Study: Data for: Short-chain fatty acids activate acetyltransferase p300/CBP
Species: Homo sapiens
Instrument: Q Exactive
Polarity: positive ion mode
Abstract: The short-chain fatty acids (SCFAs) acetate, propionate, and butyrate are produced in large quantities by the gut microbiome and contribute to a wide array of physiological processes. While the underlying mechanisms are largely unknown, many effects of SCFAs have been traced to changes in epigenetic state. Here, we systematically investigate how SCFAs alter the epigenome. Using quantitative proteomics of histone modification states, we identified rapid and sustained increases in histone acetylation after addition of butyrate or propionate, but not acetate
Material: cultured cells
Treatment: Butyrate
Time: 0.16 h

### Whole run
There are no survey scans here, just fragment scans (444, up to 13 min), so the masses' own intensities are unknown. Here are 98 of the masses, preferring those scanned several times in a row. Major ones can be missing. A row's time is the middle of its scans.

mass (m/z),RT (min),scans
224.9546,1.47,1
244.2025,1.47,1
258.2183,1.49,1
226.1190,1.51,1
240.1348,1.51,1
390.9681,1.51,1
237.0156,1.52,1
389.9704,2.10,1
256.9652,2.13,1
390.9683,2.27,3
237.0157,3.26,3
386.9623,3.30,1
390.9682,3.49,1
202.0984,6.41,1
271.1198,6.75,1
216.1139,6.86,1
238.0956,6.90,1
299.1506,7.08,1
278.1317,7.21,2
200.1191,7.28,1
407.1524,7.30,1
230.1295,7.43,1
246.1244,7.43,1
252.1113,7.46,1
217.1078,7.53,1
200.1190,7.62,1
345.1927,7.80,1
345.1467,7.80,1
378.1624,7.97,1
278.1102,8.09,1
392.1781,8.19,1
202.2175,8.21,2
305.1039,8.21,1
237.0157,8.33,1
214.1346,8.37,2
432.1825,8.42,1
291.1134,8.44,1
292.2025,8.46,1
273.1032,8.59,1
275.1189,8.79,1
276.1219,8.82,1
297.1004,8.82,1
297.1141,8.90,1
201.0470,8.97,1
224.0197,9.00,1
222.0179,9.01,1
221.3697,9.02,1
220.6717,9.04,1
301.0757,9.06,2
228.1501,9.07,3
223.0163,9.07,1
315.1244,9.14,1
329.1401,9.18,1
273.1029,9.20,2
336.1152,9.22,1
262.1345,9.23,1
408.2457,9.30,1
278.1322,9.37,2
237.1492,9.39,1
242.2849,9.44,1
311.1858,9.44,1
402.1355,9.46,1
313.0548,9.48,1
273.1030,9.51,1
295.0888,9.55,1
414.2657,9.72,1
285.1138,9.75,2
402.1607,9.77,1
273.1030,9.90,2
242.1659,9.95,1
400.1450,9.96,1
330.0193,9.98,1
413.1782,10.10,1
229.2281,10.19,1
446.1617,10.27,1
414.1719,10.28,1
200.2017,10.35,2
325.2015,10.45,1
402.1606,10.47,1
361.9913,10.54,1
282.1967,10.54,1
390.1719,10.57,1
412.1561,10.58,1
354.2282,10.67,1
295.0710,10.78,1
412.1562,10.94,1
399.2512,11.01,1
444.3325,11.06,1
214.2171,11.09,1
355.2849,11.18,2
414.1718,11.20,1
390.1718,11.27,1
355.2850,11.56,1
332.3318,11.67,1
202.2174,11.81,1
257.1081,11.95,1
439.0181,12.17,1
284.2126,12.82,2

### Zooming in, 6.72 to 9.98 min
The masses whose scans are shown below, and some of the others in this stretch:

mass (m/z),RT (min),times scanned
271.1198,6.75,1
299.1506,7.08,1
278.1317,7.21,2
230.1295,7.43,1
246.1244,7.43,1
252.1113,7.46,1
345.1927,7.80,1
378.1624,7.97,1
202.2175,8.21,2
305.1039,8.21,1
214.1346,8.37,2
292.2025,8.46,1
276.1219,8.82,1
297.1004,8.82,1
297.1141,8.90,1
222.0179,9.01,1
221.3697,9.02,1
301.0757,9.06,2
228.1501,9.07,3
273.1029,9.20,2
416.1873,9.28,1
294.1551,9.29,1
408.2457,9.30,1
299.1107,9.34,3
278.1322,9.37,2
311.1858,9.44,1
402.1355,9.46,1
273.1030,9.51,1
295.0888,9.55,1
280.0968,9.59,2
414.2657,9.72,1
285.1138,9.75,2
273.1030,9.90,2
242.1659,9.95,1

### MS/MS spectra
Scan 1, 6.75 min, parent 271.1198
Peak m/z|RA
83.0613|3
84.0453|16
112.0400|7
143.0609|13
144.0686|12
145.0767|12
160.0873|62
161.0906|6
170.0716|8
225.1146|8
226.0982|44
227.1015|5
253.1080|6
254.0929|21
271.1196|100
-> Likely formula C14H14N4O2 ([M+H]+, ion C14H15N4O2+).
Assigned peaks: 83.0613 = C4H7N2+ | 84.0453 = C4H6NO+ | 112.0400 = C5H6NO2+ | 143.0609 = C9H7N2+ | 144.0686 = C9H8N2+• | 145.0767 = C9H9N2+ | 160.0873 = C9H10N3+ | 170.0716 = C10H8N3+ | 225.1146 = C13H13N4+ | 226.0982 = C13H12N3O+ | 254.0929 = C14H12N3O2+ | 271.1196 = C14H15N4O2+ (precursor)
Possible structures for C14H14N4O2 [M+H]+ (probability): 5-oxo-N'-quinolin-2-ylpyrrolidine-2-carbohydrazide, O=C1CCC(C(=O)NNc2ccc3ccccc3n2)N1 36% | none of these 64%

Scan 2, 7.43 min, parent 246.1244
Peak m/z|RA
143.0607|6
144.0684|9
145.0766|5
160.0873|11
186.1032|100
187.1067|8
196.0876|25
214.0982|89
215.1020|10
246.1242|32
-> Likely formula C13H15N3O2 ([M+H]+, ion C13H16N3O2+).
Assigned peaks: 143.0607 = C9H7N2+ | 145.0766 = C9H9N2+ | 160.0873 = C9H10N3+ | 186.1032 = C11H12N3+ | 196.0876 = C12H10N3+ | 214.0982 = C12H12N3O+ | 246.1242 = C13H16N3O2+ (precursor)
Possible structures for C13H15N3O2 [M+H]+ (probability): COC(C)C(=O)NNc1ccc2ccccc2n1 (in silico) 8% | COC(C)C(=O)NNC=C1C=Nc2ccccc21 (in silico) 4% | none of these 88%

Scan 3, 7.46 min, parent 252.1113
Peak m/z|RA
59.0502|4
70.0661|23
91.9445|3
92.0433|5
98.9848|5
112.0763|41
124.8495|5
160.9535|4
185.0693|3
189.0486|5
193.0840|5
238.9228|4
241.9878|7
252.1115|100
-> Likely formula C13H15N3O ([M+Na]+, ion C13H15N3NaO+). Another ion of the same compound would help confirm this.
Assigned peaks: 59.0502 = C3H7O+ | 70.0661 = C4H8N+ | 112.0763 = C6H10NO+ | 185.0693 = C9H10N2NaO+ | 252.1115 = C13H15N3NaO+ (precursor)

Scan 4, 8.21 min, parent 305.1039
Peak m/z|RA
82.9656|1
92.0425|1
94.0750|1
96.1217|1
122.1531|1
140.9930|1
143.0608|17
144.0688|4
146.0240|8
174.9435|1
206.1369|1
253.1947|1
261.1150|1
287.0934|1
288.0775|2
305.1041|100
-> Likely formula C17H12N4O2 ([M+H]+, ion C17H13N4O2+). Likely class: Diazanaphthalenes.
Assigned peaks: 143.0608 = C9H7N2+ | 144.0688 = C9H8N2+• | 261.1150 = C16H13N4+ | 287.0934 = C17H11N4O+ | 288.0775 = C17H10N3O2+ | 305.1041 = C17H13N4O2+ (precursor)
Possible structures for C17H12N4O2 [M+H]+ (probability): O=c1[nH]c2ccccc2c(=O)n1N=Cc1c[nH]c2ccccc12 19% | O=c1[nH]c2ccccc2c(=O)n1Nc1ccc2ccccc2n1 (in silico) 14% | none of these 67%

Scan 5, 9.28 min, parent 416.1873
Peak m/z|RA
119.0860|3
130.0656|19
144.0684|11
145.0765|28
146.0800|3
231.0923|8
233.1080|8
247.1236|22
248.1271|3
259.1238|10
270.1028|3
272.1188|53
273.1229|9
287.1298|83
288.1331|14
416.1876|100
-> Low-mass fragments fit 145.0765 C9H9N2+, 130.0656 C9H8N+.

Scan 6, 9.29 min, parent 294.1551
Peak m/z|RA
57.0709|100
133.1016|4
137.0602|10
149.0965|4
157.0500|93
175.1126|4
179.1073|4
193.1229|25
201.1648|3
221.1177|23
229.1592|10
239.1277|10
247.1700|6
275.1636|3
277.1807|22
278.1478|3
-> Tentatively Triethyl citrate, CCOC(=O)CC(O)(CC(=O)OCC)C(=O)OCC (C12H20O7, [M+NH4]+).
Assigned peaks: 57.0709 = C4H9+ | 137.0602 = C8H9O2+ | 179.1073 = C11H15O2+
Possible structures for C12H20O7 [M+NH4]+ (probability): Triethyl citrate, CCOC(=O)CC(O)(CC(=O)OCC)C(=O)OCC 64% | none of these 36%

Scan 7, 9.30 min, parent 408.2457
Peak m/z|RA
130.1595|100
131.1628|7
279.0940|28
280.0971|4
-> Low-mass fragments fit 130.1595 C8H20N+. Formula candidates: C25H31FN3O+, score 0.32.

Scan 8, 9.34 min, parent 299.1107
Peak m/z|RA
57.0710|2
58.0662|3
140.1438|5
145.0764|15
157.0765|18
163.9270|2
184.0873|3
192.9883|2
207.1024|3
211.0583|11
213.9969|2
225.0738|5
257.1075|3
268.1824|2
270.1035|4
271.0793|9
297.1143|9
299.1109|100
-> Best ion formula, uncertain: C12H20NaO7+.

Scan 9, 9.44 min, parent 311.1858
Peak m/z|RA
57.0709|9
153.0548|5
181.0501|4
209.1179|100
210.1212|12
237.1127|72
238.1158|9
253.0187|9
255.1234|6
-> Likely formula C17H26O5 ([M+H]+, ion C17H27O5+).
Assigned peaks: 57.0709 = C4H9+ | 153.0548 = C8H9O3+ | 181.0501 = C9H9O4+ | 209.1179 = C12H17O3+ | 237.1127 = C13H17O4+ | 255.1234 = C13H19O5+

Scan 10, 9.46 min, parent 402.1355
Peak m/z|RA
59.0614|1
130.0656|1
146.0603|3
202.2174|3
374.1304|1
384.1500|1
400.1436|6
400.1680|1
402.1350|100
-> Low-mass fragments fit 146.0603 C9H8NO+, 130.0656 C9H8N+.

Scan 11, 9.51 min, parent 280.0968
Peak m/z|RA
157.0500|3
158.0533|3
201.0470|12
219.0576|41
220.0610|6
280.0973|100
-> Best ion formula, uncertain: C18H16OP+. What was isolated is the M+1 isotope of that ion.

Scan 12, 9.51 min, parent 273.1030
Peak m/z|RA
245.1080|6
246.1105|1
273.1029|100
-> Likely formula C18H12N2O ([M+H]+, ion C18H13N2O+).
Assigned peaks: 245.1080 = C17H13N2+ | 273.1029 = C18H13N2O+ (precursor)

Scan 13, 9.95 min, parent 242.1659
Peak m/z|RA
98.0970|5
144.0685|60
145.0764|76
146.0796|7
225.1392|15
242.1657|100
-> Likely formula C15H19N3 ([M+H]+, ion C15H20N3+).
Assigned peaks: 98.0970 = C6H12N+ | 144.0685 = C9H8N2+• | 145.0764 = C9H9N2+ | 225.1392 = C15H17N2+ | 242.1657 = C15H20N3+ (precursor)

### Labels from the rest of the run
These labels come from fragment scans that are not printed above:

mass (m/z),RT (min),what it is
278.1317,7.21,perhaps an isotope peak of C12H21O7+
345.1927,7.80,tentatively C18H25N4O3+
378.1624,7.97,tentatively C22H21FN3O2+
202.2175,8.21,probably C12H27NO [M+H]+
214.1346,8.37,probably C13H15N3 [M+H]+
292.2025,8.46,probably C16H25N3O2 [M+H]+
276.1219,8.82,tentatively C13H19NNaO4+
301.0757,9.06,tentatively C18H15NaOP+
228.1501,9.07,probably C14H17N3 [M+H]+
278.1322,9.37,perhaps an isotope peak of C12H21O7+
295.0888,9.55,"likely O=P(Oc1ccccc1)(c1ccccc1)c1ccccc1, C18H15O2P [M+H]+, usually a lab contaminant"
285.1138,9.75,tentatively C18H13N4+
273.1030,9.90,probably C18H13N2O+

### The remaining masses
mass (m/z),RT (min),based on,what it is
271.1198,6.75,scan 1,probably C14H14N4O2 [M+H]+
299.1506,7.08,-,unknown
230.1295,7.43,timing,probably [M+H]+ of the molecule that gives 252.1113 (C13H15N3O)
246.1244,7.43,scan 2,probably C13H15N3O2 [M+H]+
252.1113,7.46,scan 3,probably C13H15N3O [M+Na]+
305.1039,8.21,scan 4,probably C17H12N4O2 [M+H]+
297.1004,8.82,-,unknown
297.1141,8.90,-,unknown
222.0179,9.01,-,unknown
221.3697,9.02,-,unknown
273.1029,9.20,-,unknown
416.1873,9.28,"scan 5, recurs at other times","unknown (perhaps background, or a peak's tail)"
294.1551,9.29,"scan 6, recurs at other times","tentatively Triethyl citrate, C12H20O7 [M+NH4]+, usually a lab contaminant (perhaps background, or a peak's tail)"
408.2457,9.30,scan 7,unknown
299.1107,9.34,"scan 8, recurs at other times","tentatively C12H20NaO7+ (perhaps background, or a peak's tail)"
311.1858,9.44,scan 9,probably C17H26O5 [M+H]+
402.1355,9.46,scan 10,unknown
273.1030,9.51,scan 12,probably C18H12N2O [M+H]+
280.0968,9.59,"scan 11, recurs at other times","perhaps an isotope peak of C18H16OP+ (perhaps background, or a peak's tail)"
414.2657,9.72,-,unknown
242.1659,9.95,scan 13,probably C15H19N3 [M+H]+

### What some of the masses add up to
- At 7.46 min, 2 masses probably come from one molecule, C13H15N3O: 252.1113 [M+Na]+ and 230.1295 [M+H]+.